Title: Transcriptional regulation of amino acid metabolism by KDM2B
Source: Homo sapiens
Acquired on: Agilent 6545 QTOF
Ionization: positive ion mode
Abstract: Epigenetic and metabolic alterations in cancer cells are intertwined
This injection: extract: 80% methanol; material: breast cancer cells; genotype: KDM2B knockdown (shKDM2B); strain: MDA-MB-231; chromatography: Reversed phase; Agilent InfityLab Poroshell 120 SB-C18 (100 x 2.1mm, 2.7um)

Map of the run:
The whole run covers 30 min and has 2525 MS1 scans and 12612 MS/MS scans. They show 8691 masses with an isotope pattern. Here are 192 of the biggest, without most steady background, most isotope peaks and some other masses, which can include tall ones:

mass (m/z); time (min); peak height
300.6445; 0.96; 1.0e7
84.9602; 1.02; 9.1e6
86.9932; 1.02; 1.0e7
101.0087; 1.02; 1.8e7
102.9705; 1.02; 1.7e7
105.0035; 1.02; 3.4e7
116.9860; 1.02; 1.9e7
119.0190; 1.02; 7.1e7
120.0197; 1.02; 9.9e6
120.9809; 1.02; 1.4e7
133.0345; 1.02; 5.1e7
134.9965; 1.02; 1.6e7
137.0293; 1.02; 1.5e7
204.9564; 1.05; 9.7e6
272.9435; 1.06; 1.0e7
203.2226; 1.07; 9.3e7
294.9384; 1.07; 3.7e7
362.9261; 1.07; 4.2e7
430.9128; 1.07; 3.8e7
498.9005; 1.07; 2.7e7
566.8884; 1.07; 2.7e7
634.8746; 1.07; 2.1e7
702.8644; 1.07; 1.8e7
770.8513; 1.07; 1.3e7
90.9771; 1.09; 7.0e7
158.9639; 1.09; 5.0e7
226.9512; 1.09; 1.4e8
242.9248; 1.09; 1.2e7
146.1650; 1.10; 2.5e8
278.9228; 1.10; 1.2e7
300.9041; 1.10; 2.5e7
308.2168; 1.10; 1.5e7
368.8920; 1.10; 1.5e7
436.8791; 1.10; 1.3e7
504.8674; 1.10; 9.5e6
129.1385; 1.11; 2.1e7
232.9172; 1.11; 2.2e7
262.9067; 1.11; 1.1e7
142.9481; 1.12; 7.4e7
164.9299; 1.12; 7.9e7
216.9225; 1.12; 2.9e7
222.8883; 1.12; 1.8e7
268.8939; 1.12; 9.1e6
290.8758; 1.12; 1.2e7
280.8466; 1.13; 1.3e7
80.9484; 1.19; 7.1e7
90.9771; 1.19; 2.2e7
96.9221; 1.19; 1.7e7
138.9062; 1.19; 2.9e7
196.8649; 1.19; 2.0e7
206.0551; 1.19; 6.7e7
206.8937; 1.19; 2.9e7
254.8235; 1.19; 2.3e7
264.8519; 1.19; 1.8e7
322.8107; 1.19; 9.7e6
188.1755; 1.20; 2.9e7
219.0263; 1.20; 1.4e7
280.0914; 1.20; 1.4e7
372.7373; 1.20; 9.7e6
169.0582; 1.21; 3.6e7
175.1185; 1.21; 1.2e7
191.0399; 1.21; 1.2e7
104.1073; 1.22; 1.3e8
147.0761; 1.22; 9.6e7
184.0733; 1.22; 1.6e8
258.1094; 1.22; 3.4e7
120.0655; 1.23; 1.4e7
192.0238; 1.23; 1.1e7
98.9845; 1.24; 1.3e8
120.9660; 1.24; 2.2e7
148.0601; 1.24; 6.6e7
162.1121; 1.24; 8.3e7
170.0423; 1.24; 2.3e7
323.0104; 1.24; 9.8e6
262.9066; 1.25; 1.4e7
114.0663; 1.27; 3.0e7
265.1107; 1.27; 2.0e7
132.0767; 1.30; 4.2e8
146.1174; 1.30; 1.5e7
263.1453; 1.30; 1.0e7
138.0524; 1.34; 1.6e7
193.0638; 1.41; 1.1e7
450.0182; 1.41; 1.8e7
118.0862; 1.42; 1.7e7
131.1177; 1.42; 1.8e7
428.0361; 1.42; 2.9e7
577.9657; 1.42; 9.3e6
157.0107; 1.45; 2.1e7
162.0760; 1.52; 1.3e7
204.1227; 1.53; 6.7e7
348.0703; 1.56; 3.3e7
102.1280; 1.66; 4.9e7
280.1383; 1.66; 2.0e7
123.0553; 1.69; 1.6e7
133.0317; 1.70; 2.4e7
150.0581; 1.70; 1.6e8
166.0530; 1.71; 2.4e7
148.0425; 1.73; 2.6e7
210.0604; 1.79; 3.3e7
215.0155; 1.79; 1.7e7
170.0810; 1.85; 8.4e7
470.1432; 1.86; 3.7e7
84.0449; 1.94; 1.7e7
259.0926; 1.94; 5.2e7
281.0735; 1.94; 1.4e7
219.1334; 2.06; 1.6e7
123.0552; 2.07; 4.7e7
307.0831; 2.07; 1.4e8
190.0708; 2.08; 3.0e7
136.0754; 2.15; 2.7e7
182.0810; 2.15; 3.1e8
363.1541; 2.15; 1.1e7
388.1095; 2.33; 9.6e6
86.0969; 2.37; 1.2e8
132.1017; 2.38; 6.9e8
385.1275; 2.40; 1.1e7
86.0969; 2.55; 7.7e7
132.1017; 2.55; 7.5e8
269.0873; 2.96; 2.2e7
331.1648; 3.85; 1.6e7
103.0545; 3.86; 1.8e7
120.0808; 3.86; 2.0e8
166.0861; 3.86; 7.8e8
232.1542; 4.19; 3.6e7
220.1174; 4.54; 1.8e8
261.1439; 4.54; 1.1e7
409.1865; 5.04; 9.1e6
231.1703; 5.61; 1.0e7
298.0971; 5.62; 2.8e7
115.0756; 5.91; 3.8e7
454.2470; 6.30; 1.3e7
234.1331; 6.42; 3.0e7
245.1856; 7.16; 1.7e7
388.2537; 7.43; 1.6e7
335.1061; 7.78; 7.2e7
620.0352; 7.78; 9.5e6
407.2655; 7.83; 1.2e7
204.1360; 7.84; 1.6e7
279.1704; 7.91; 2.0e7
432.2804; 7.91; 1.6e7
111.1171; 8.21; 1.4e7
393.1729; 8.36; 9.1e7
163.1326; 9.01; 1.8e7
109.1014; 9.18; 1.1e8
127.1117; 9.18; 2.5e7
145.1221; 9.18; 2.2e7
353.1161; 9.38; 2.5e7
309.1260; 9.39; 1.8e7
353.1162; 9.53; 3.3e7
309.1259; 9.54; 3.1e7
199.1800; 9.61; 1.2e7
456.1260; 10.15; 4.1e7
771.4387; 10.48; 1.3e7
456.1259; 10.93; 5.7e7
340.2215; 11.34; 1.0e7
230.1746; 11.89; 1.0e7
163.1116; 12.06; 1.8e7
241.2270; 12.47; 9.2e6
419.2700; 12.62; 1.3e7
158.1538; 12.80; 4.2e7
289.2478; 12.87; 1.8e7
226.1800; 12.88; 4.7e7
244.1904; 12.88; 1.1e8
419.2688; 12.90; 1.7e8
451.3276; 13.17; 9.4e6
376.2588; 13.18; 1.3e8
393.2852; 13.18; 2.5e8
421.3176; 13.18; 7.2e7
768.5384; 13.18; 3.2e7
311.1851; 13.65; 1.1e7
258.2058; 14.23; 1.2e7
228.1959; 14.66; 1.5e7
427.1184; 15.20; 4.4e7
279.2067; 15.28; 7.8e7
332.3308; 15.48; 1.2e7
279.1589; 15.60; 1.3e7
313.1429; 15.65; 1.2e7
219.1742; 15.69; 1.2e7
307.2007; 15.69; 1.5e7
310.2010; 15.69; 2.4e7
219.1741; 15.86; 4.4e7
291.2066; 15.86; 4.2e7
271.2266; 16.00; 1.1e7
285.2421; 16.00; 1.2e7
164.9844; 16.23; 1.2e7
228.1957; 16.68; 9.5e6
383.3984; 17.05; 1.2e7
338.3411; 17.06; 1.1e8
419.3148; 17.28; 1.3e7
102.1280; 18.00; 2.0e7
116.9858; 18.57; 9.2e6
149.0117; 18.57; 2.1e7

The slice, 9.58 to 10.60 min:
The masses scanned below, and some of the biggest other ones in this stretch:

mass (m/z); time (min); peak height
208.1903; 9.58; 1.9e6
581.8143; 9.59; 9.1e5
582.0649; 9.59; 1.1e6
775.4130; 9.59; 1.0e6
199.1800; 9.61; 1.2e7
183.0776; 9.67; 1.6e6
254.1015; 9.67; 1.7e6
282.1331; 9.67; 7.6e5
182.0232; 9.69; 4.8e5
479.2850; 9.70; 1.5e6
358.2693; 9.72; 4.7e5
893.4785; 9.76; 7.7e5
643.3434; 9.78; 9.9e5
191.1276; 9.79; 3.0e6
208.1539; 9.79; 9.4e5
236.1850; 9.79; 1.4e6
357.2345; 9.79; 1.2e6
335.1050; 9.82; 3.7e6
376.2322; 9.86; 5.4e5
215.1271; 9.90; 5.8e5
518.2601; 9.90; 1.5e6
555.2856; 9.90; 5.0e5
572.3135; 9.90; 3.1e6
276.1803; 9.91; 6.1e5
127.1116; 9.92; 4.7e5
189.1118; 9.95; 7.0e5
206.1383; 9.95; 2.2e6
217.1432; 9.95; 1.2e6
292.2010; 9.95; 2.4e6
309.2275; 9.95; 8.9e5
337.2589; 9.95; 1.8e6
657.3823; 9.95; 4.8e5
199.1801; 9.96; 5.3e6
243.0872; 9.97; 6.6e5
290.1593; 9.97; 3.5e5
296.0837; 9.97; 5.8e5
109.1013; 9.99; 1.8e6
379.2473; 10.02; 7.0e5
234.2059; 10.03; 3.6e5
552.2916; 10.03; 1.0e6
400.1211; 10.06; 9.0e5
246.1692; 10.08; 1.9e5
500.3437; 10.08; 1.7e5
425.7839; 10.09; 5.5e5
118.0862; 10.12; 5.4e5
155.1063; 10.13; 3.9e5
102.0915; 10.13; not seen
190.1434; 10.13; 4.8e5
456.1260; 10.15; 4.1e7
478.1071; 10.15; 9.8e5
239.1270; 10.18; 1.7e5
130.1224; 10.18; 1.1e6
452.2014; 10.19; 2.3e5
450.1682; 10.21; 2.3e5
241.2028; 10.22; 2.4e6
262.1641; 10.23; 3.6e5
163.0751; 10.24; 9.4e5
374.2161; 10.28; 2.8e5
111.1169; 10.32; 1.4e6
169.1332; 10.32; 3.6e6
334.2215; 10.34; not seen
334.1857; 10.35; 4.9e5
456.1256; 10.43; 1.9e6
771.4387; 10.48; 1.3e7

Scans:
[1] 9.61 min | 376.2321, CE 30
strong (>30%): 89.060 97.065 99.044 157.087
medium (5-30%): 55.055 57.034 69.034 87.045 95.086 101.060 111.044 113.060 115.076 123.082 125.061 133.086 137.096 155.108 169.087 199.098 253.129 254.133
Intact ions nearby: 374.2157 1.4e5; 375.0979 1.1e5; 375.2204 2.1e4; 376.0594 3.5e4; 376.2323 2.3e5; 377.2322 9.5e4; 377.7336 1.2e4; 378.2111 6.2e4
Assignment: Composition C18H34NO7+; not identified further. Confidence 0.95.
Annotated peaks:
  253.129: C10H21O7+ loss of C8H13N
  199.098: C10H15O4+ loss of C8H19NO3
  169.087: C9H13O3+
  157.087: C8H13O3+
  155.108: C9H15O2+
  137.096: C9H13O+
  133.086: C6H13O3+
  125.061: C7H9O2+
  123.082: C8H11O+
  115.076: C6H11O2+
  113.060: C6H9O2+
  111.044: C6H7O2+
  101.060: C5H9O2+
  99.044: C5H7O2+
  97.065: C6H9O+
  95.086: C7H11+
  89.060: C4H9O2+
  87.045: C4H7O2+
  69.034: C4H5O+
  57.034: C3H5O+
  55.055: C4H7+

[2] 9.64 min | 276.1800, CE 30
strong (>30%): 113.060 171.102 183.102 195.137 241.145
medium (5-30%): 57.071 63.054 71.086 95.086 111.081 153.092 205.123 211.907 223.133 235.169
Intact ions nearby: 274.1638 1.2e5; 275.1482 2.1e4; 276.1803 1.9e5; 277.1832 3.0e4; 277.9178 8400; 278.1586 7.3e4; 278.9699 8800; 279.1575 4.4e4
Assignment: Ion C13H26NO5+, likely [M+NH4]+ of C13H22O5; structure open. Confidence 0.95.
Annotated peaks:
  241.145: C13H21O4+ loss of H2O + NH3
  223.133: C13H19O3+ loss of 2 H2O + NH3
  205.123: C13H17O2+
  183.102: C10H15O3+
  171.102: C9H15O3+ loss of C4H11NO2
  113.060: C6H9O2+ loss of C7H17NO3
  111.081: C7H11O+ loss of C6H15NO4
  95.086: C7H11+ loss of C6H15NO5
  71.086: C5H11+
  57.071: C4H9+

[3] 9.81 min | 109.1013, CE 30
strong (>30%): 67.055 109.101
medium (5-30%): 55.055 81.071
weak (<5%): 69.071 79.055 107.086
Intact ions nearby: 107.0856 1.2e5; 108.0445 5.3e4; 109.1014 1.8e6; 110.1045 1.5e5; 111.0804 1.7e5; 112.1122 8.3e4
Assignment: Composition C8H13+; not identified further. Confidence 1.00.
Annotated peaks:
  109.101: C8H13+ (precursor)
  81.071: C6H9+ loss of C2H4
  79.055: C6H7+ loss of C2H6
  69.071: C5H9+ loss of C3H4
  67.055: C5H7+ loss of C3H6
  55.055: C4H7+ loss of C4H6

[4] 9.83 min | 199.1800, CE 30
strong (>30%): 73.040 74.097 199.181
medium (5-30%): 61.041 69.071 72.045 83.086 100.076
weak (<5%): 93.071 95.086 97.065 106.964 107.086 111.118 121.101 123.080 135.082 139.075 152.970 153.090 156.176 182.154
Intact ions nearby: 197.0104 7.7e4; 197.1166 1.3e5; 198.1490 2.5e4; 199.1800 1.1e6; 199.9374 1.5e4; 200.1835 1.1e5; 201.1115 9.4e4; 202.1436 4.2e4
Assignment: Ion C11H23N2O+, likely [M+H]+ of C11H22N2O; structure open. Confidence 0.91.
Structure candidates for C11H22N2O [M+H]+, most likely first:
  3-cyclohexyl-1,1-diethylurea, CCN(CC)C(=O)NC1CCCCC1 (10%)
  none of these (90%)
Annotated peaks:
  199.181: C11H23N2O+ (precursor)
  182.154: C11H20NO+ loss of NH3
  121.101: C9H13+
  111.118: C8H15+ loss of C3H8N2O
  107.086: C8H11+
  100.076: C5H10NO+ loss of C6H13N
  97.065: C6H9O+ loss of C5H14N2
  95.086: C7H11+ loss of C4H12N2O
  93.071: C7H9+
  83.086: C6H11+ loss of C5H12N2O
  74.097: C4H12N+ loss of C7H11NO
  73.040: C2H5N2O+ loss of C9H18
  72.045: C3H6NO+ loss of C8H17N
  69.071: C5H9+ loss of C6H14N2O

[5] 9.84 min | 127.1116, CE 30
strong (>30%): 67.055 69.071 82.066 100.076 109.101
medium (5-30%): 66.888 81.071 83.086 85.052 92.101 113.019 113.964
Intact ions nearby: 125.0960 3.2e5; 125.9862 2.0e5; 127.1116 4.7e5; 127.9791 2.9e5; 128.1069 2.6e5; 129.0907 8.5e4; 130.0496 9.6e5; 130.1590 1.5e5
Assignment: Ion C8H15O+, likely [M+H]+ of C8H14O; structure open. Confidence 0.94. Likely class: Organooxygen compounds.
Structure candidates for C8H14O [M+H]+, most likely first:
  sulcatone, CC(=O)CCC=C(C)C (25%)
  5-Octen-2-one, CCC=CCCC(C)=O (5%)
  3,5-dimethylcyclohexanone, CC1CC(=O)CC(C)C1 (4%)
  5-Methyl-5-hepten-2-one, CC=C(C)CCC(C)=O (3%)
  none of these (63%)
Annotated peaks:
  109.101: C8H13+ loss of H2O
  83.086: C6H11+ loss of C2H4O
  81.071: C6H9+ loss of C2H6O
  69.071: C5H9+ loss of C3H6O
  67.055: C5H7+ loss of C3H8O

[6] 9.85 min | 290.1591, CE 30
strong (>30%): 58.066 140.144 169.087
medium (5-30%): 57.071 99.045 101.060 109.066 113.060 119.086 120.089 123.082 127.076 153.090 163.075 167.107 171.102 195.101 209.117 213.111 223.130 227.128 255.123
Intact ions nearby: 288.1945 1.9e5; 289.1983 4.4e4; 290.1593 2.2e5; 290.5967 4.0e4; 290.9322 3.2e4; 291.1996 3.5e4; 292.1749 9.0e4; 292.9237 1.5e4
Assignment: Composition C13H24NO6+; not identified further. Confidence 0.99.
Annotated peaks:
  255.123: C13H19O5+ loss of H2O + NH3
  227.128: C12H19O4+ loss of CH5NO2
  209.117: C12H17O3+
  171.102: C9H15O3+ loss of C4H9NO3
  169.087: C9H13O3+ loss of C4H11NO3
  167.107: C10H15O2+ loss of C3H9NO4
  163.075: C10H11O2+
  127.076: C7H11O2+ loss of C6H13NO4
  123.082: C8H11O+ loss of C5H13NO5
  119.086: C9H11+
  113.060: C6H9O2+ loss of C7H15NO4
  109.066: C7H9O+ loss of C6H15NO5
  101.060: C5H9O2+ loss of C8H15NO4
  99.045: C5H7O2+ loss of C8H17NO4
  57.071: C4H9+

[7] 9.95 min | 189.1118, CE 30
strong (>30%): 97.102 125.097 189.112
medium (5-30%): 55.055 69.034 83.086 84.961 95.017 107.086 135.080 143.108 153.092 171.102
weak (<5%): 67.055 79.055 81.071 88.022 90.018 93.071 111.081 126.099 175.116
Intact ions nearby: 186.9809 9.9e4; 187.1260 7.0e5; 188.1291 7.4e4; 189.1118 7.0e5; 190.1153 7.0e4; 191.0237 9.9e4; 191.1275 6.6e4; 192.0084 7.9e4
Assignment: Azelaic acid, C9H16O4, [M+H]+, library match (level 2). SMILES O=C(O)CCCCCCCC(=O)O Lipid shorthand: FA 9:1;O2. (Fatty Acyls).
Annotated peaks:
  189.112: C9H17O4+ (precursor)
  171.102: C9H15O3+ loss of H2O
  153.092: C9H13O2+ loss of 2 H2O
  143.108: C8H15O2+ loss of CH2O2
  135.080: C9H11O+ loss of 3 H2O
  125.097: C8H13O+ loss of CH2O2 + H2O
  111.081: C7H11O+ loss of C2H6O3
  107.086: C8H11+
  97.102: C7H13+ loss of C2H4O4
  93.071: C7H9+
  83.086: C6H11+ loss of C3H6O4
  81.071: C6H9+ loss of C3H8O4
  79.055: C6H7+
  69.034: C4H5O+ loss of C5H12O3
  67.055: C5H7+ loss of C4H10O4
  55.055: C4H7+ loss of C5H10O4

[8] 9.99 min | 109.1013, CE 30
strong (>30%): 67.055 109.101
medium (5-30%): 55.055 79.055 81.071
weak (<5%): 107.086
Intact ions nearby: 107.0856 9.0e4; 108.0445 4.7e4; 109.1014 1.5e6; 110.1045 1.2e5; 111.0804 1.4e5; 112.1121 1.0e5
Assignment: Composition C8H13+; not identified further. Confidence 1.00.
Annotated peaks:
  109.101: C8H13+ (precursor)
  81.071: C6H9+ loss of C2H4
  79.055: C6H7+ loss of C2H6
  67.055: C5H7+ loss of C3H6
  55.055: C4H7+ loss of C4H6

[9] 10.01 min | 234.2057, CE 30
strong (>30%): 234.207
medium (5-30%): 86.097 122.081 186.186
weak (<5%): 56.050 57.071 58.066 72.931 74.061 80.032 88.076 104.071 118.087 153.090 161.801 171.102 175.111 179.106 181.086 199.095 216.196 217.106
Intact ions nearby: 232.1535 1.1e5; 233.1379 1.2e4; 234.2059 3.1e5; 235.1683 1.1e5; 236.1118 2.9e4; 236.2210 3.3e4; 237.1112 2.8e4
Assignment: Composition C12H28NO3+; not identified further. Confidence 1.00. Likely class: Organonitrogen compounds.
Structure candidates for C12H28NO3 [M]+, most likely first:
  CCCCCCCC[N+](CO)(CO)CCO (in silico) (6%)
  CCCCCCCC[N+](O)(CCO)CCO (in silico) (5%)
  none of these (89%)
Annotated peaks:
  234.207: C12H28NO3+ (precursor)
  186.186: C11H24NO+ loss of CH4O2
  122.081: C4H12NO3+ loss of C8H16
  118.087: C5H12NO2+ loss of C7H16O
  104.071: C4H10NO2+ loss of C8H18O
  88.076: C4H10NO+ loss of C8H18O2
  86.097: C5H12N+ loss of C7H16O3
  74.061: C3H8NO+ loss of C9H20O2
  58.066: C3H8N+ loss of C9H20O3
  57.071: C4H9+ loss of C8H19NO3
  56.050: C3H6N+

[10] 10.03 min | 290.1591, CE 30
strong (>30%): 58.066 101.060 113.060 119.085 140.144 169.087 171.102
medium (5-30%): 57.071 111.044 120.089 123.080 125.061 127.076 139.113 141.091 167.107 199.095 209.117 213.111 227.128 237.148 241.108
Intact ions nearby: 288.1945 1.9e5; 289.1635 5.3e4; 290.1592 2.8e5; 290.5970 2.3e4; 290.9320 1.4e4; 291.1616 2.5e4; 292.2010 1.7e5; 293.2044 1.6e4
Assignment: Composition C13H24NO6+; not identified further. Confidence 0.99.
Annotated peaks:
  241.108: C12H17O5+
  227.128: C12H19O4+ loss of CH5NO2
  209.117: C12H17O3+
  171.102: C9H15O3+ loss of C4H9NO3
  169.087: C9H13O3+ loss of C4H11NO3
  167.107: C10H15O2+ loss of C3H9NO4
  141.091: C8H13O2+ loss of C5H11NO4
  139.113: C9H15O+ loss of C4H9NO5
  127.076: C7H11O2+ loss of C6H13NO4
  125.061: C7H9O2+ loss of C6H15NO4
  123.080: C8H11O+ loss of C5H13NO5
  119.085: C9H11+
  113.060: C6H9O2+ loss of C7H15NO4
  111.044: C6H7O2+ loss of C7H17NO4
  101.060: C5H9O2+ loss of C8H15NO4
  57.071: C4H9+

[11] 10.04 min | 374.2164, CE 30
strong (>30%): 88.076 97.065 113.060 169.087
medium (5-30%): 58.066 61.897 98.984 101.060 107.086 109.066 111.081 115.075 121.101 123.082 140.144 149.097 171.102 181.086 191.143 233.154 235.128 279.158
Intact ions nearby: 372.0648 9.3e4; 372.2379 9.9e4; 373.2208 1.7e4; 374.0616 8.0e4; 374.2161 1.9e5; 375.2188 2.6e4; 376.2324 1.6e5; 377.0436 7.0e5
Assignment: Composition C18H32NO7+; not identified further. Confidence 0.97.
Annotated peaks:
  233.154: C15H21O2+
  191.143: C13H19O+ loss of C5H13NO6
  181.086: C10H13O3+ loss of C8H19NO4
  171.102: C9H15O3+
  169.087: C9H13O3+
  149.097: C10H13O+
  123.082: C8H11O+
  121.101: C9H13+
  115.075: C6H11O2+
  113.060: C6H9O2+
  111.081: C7H11O+
  109.066: C7H9O+
  107.086: C8H11+
  101.060: C5H9O2+
  97.065: C6H9O+

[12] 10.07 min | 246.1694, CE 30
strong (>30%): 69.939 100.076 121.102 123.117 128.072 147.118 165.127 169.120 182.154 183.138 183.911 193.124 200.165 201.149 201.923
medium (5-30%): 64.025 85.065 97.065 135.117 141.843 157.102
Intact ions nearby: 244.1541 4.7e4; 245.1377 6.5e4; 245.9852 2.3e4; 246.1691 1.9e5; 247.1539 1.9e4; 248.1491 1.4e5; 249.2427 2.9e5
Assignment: Composition C12H24NO4+; not identified further. Confidence 0.96.
Structure candidates for C12H20O4 [M+NH4]+, most likely first:
  3,9-dihydroxy-2-propyl-2,3,4,7,8,9-hexahydrooxecin-10-one, CCCC1OC(=O)C(O)CCC=CCC1O (13%)
  none of these (87%)
Annotated peaks:
  201.149: C11H21O3+ loss of CH3NO
  200.165: C11H22NO2+ loss of CH2O2
  193.124: C12H17O2+ loss of 2 H2O + NH3
  183.138: C11H19O2+ loss of CH5NO2
  182.154: C11H20NO+ loss of CH2O2 + H2O
  157.102: C12H13+
  147.118: C11H15+
  135.117: C10H15+
  128.072: C6H10NO2+ loss of C6H14O2
  123.117: C9H15+ loss of C3H9NO4
  121.102: C9H13+
  100.076: C5H10NO+ loss of C7H14O3
  97.065: C6H9O+ loss of C6H15NO3
  85.065: C5H9O+ loss of C7H15NO3

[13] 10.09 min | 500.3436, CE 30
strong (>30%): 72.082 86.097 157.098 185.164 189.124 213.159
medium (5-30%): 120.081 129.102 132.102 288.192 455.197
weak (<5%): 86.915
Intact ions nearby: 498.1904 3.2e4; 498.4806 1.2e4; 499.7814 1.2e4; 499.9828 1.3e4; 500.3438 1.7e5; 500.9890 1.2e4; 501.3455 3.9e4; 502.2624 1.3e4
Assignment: Ion C24H46N5O6+, likely [M+H]+ of C24H45N5O6; structure open. Confidence 0.95.
Structure candidates for C24H45N5O6 [M+H]+, most likely first:
  CC(C)CC(N)C(=O)NC(C(=O)NC(C(=O)NC(CC(C)C)C(=O)NCC(=O)O)C(C)C)C(C)C (in silico) (6%)
  CCC(C)C(NC(=O)C(N)C(C)C)C(=O)NC(C(=O)NC(C(=O)NCC(=O)O)C(C)CC)C(C)C (4%)
  none of these (90%)
Annotated peaks:
  288.192: C13H26N3O4+
  189.124: C8H17N2O3+
  157.098: C7H13N2O2+
  132.102: C6H14NO2+
  129.102: C6H13N2O+
  120.081: C8H10N+
  86.097: C5H12N+
  72.082: C4H10N+

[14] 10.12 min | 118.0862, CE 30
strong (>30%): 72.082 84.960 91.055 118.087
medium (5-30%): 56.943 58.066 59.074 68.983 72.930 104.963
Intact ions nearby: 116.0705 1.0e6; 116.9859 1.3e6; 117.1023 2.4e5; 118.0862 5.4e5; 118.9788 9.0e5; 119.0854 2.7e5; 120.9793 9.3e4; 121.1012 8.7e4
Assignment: Composition C5H12NO2+; not identified further. Confidence 1.00. Likely class: Carboxylic acids and derivatives.
Annotated peaks:
  118.087: C5H12NO2+ (precursor)
  72.082: C4H10N+ loss of CH2O2
  58.066: C3H8N+ loss of C2H4O2

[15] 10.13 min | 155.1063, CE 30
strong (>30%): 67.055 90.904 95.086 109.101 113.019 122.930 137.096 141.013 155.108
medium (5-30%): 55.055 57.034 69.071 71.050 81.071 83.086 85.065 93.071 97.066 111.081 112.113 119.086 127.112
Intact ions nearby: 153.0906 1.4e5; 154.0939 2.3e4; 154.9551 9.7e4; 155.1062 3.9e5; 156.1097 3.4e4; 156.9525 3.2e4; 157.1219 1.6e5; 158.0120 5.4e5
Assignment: Ion C9H15O2+, likely [M+H]+ of C9H14O2; structure open. Confidence 0.96.
Annotated peaks:
  155.108: C9H15O2+ (precursor)
  137.096: C9H13O+ loss of H2O
  127.112: C8H15O+ loss of CO
  119.086: C9H11+ loss of 2 H2O
  111.081: C7H11O+ loss of C2H4O
  109.101: C8H13+ loss of CH2O2
  97.066: C6H9O+ loss of C3H6O
  95.086: C7H11+ loss of C2H4O2
  93.071: C7H9+ loss of C2H6O2
  85.065: C5H9O+ loss of C4H6O
  83.086: C6H11+ loss of C3H4O2
  81.071: C6H9+ loss of C3H6O2
  71.050: C4H7O+ loss of C5H8O
  69.071: C5H9+ loss of C4H6O2
  67.055: C5H7+ loss of C4H8O2
  57.034: C3H5O+ loss of C6H10O
  55.055: C4H7+ loss of C5H8O2

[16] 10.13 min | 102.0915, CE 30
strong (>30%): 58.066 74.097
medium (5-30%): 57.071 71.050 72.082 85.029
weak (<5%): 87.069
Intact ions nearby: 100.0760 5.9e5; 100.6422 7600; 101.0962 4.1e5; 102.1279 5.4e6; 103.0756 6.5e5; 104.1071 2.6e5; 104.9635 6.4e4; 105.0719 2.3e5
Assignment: Composition C5H12NO+; not identified further. Confidence 0.94.
Annotated peaks:
  74.097: C4H12N+ loss of CO
  72.082: C4H10N+ loss of CH2O
  71.050: C4H7O+ loss of CH5N
  58.066: C3H8N+ loss of C2H4O
  57.071: C4H9+ loss of CH3NO

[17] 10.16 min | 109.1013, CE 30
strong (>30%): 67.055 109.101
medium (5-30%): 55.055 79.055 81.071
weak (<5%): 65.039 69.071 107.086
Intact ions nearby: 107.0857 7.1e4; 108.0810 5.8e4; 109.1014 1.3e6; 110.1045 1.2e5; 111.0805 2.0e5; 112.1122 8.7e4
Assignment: Composition C8H13+; not identified further. Confidence 1.00.
Annotated peaks:
  109.101: C8H13+ (precursor)
  81.071: C6H9+ loss of C2H4
  79.055: C6H7+ loss of C2H6
  67.055: C5H7+ loss of C3H6
  55.055: C4H7+ loss of C4H6

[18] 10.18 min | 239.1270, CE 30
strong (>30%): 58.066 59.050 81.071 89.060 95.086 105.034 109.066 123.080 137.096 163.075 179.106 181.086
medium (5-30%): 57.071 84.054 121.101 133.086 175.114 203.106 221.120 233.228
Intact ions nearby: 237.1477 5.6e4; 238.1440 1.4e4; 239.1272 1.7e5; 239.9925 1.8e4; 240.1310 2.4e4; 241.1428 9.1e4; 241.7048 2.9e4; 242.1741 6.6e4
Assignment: Ion formula probably C13H19O4+. Confidence 0.88.
Annotated peaks:
  181.086: C10H13O3+ loss of C3H6O
  163.075: C10H11O2+ loss of C3H8O2
  137.096: C9H13O+ loss of C4H6O3
  133.086: C6H13O3+ loss of C7H6O
  123.080: C8H11O+ loss of C5H8O3
  121.101: C9H13+ loss of C4H6O4
  109.066: C7H9O+ loss of C6H10O3
  105.034: C7H5O+ loss of C6H14O3
  95.086: C7H11+ loss of C6H8O4
  89.060: C4H9O2+ loss of C9H10O2
  81.071: C6H9+ loss of C7H10O4
  59.050: C3H7O+ loss of C10H12O3
  57.071: C4H9+ loss of C9H10O4

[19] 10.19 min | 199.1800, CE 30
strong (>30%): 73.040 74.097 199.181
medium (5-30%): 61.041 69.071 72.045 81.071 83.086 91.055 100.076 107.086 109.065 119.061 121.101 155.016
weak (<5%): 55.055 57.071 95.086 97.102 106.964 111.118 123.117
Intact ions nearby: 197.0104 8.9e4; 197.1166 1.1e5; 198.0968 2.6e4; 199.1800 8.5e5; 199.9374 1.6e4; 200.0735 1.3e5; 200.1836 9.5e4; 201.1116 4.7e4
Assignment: Ion C11H23N2O+, likely [M+H]+ of C11H22N2O; structure open. Confidence 0.90.
Structure candidates for C11H22N2O [M+H]+, most likely first:
  3-cyclohexyl-1,1-diethylurea, CCN(CC)C(=O)NC1CCCCC1 (10%)
  none of these (90%)
Annotated peaks:
  199.181: C11H23N2O+ (precursor)
  123.117: C9H15+ loss of C2H8N2O
  121.101: C9H13+
  111.118: C8H15+ loss of C3H8N2O
  109.065: C7H9O+
  107.086: C8H11+
  100.076: C5H10NO+ loss of C6H13N
  97.102: C7H13+ loss of C4H10N2O
  95.086: C7H11+ loss of C4H12N2O
  91.055: C7H7+
  83.086: C6H11+ loss of C5H12N2O
  81.071: C6H9+ loss of C5H14N2O
  74.097: C4H12N+ loss of C7H11NO
  73.040: C2H5N2O+ loss of C9H18
  72.045: C3H6NO+ loss of C8H17N
  69.071: C5H9+ loss of C6H14N2O
  57.071: C4H9+ loss of C7H14N2O
  55.055: C4H7+ loss of C7H16N2O

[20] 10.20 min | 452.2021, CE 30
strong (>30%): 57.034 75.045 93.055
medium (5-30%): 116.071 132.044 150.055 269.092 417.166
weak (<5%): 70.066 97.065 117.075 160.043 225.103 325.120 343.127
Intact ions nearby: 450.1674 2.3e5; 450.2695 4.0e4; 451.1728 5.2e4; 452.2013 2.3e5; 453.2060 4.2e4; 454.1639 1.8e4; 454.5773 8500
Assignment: Ion C21H30N3O8+, likely [M+NH4]+ of C21H26N2O8; structure open. Confidence 0.93. Likely class: Benzene and substituted derivatives.
Structure candidates for C21H26N2O8 [M+NH4]+, most likely first:
  O=C(Nc1ccc(Cc2ccc(NC(=O)OCC(O)CO)cc2)cc1)OCC(O)CO (in silico) (21%)
  O=C(Nc1ccc(Cc2ccc(NC(=O)OC(CO)CO)cc2)cc1)OC(CO)CO (6%)
  none of these (73%)
Annotated peaks:
  325.120: C18H17N2O4+
  150.055: C8H8NO2+
  116.071: C5H10NO2+
  93.055: C3H9O3+
  75.045: C3H7O2+
  70.066: C4H8N+
  57.034: C3H5O+

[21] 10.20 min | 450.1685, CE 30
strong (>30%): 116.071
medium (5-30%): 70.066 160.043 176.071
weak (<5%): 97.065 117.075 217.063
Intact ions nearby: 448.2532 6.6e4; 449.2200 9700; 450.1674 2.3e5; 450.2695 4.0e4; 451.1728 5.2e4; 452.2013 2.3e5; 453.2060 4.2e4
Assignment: Composition C21H28N3O6S+; not identified further. Confidence 0.98. Likely class: Carboxylic acids and derivatives.
Annotated peaks:
  176.071: C10H10NO2+
  160.043: C6H10NO2S+
  116.071: C5H10NO2+
  70.066: C4H8N+

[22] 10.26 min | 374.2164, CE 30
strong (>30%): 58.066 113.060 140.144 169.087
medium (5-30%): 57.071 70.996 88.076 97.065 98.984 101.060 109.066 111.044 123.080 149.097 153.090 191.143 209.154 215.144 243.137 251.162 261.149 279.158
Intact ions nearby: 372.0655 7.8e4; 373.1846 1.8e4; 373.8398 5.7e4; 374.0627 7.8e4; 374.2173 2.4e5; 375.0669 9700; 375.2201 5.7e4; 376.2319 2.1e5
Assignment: Composition C18H32NO7+; not identified further. Confidence 0.98.
Annotated peaks:
  261.149: C16H21O3+
  215.144: C15H19O+
  209.154: C13H21O2+ loss of C5H11NO5
  191.143: C13H19O+ loss of C5H13NO6
  169.087: C9H13O3+
  149.097: C10H13O+
  123.080: C8H11O+
  113.060: C6H9O2+
  111.044: C6H7O2+
  109.066: C7H9O+
  101.060: C5H9O2+
  97.065: C6H9O+
  57.071: C4H9+

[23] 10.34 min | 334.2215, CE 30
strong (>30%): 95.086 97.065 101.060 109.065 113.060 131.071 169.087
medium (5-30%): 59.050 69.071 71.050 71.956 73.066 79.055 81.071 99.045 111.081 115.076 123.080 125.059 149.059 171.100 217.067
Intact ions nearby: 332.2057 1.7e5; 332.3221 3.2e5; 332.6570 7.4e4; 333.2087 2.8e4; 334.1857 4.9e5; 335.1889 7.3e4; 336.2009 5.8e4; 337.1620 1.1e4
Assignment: Ion C16H32NO6+, likely [M+NH4]+ of C16H28O6; structure open. Confidence 0.94.
Annotated peaks:
  169.087: C9H13O3+
  149.059: C9H9O2+
  131.071: C6H11O3+
  125.059: C7H9O2+
  123.080: C8H11O+
  115.076: C6H11O2+
  113.060: C6H9O2+
  111.081: C7H11O+
  109.065: C7H9O+
  101.060: C5H9O2+
  99.045: C5H7O2+
  97.065: C6H9O+
  95.086: C7H11+
  81.071: C6H9+
  79.055: C6H7+
  73.066: C4H9O+
  71.050: C4H7O+
  69.071: C5H9+
  59.050: C3H7O+

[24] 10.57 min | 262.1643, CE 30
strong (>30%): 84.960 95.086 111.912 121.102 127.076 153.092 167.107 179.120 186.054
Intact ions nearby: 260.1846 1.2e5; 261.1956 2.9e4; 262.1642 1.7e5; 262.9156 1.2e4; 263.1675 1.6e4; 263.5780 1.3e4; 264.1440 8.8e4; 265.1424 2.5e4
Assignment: Ion formula probably C12H24NO5+. Confidence 0.61.
Annotated peaks:
  167.107: C10H15O2+
  153.092: C9H13O2+
  127.076: C7H11O2+ loss of C5H13NO3
  121.102: C9H13+
  95.086: C7H11+ loss of C5H13NO5

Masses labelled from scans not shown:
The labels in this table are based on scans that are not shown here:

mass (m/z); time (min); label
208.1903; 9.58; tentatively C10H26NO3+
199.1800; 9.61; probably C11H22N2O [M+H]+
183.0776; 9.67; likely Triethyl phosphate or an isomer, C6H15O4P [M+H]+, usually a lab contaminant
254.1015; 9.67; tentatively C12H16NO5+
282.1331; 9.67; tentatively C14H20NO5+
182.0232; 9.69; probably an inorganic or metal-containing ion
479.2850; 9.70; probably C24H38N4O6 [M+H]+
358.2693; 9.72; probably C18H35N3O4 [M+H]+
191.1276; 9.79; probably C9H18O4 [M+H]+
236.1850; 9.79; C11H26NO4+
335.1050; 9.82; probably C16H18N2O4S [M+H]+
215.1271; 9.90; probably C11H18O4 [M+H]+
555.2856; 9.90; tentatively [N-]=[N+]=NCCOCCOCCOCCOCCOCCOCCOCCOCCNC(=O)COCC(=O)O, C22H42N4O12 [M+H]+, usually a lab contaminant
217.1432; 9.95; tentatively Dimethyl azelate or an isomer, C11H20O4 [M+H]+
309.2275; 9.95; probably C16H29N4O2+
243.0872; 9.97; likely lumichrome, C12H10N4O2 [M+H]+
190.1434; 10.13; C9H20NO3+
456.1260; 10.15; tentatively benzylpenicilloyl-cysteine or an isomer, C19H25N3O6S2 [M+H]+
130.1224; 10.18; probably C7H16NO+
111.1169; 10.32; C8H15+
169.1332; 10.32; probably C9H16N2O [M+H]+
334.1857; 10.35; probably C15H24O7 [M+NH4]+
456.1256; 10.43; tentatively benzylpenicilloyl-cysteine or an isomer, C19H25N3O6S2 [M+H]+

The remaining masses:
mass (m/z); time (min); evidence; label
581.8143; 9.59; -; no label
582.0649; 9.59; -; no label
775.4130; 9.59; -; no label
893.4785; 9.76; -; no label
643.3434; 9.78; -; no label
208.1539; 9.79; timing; probably [M+NH4]+ of the molecule that gives 191.1276 (C9H18O4)
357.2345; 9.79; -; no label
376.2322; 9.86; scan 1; C18H34NO7+
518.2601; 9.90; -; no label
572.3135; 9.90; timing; probably [M+NH4]+ of the molecule that gives 555.2856 (C22H42N4O12), usually a lab contaminant
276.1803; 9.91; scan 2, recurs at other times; probably C13H22O5 [M+NH4]+ (perhaps background, or a peak's tail)
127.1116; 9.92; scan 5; probably C8H14O [M+H]+
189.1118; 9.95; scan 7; putatively Azelaic acid, C9H16O4 [M+H]+
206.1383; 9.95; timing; probably [M+NH4]+ of the molecule that gives 189.1118 (putatively Azelaic acid)
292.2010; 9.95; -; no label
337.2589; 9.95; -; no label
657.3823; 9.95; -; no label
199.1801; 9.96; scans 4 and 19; probably C11H22N2O [M+H]+
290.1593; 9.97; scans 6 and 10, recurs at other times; C13H24NO6+ (perhaps background, or a peak's tail)
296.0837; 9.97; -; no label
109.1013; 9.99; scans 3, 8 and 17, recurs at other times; C8H13+ (perhaps background, or a peak's tail)
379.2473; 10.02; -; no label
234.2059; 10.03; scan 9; C12H28NO3+
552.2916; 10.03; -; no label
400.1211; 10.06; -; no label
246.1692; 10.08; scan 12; C12H24NO4+
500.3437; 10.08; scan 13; probably C24H45N5O6 [M+H]+
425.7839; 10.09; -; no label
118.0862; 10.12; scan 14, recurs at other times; C5H12NO2+ (perhaps background, or a peak's tail)
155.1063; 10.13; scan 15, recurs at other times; probably C9H14O2 [M+H]+ (perhaps background, or a peak's tail)
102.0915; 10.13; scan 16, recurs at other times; C5H12NO+ (not in the survey scan, so doubtful) (perhaps background, or a peak's tail)
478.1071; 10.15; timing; probably [M+Na]+ of the molecule that gives 456.1260 (tentatively benzylpenicilloyl-cysteine or an isomer)
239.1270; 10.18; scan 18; tentatively C13H19O4+
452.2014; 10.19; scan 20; probably C21H26N2O8 [M+NH4]+
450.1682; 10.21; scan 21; C21H28N3O6S+
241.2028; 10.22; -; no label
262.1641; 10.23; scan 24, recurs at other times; tentatively C12H24NO5+ (perhaps background, or a peak's tail)
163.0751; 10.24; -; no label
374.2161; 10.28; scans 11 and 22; C18H32NO7+
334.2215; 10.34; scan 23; probably C16H28O6 [M+NH4]+ (not in the survey scan, so doubtful)
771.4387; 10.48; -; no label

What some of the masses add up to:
- At 9.79 min, 2 masses probably come from one molecule, C9H18O4: 191.1276 [M+H]+ and 208.1539 [M+NH4]+.
- At 9.90 min, 2 masses probably come from one molecule, tentatively [N-]=[N+]=NCCOCCOCCOCCOCCOCCOCCOCCOCCNC(=O)COCC(=O)O (C22H42N4O12), usually a lab contaminant: 555.2856 [M+H]+ and 572.3135 [M+NH4]+.
- At 9.95 min, 2 masses probably come from one molecule, putatively Azelaic acid (C9H16O4): 189.1118 [M+H]+ and 206.1383 [M+NH4]+.
- At 10.15 min, 2 masses probably come from one molecule, tentatively benzylpenicilloyl-cysteine or an isomer (C19H25N3O6S2): 456.1260 [M+H]+ and 478.1071 [M+Na]+.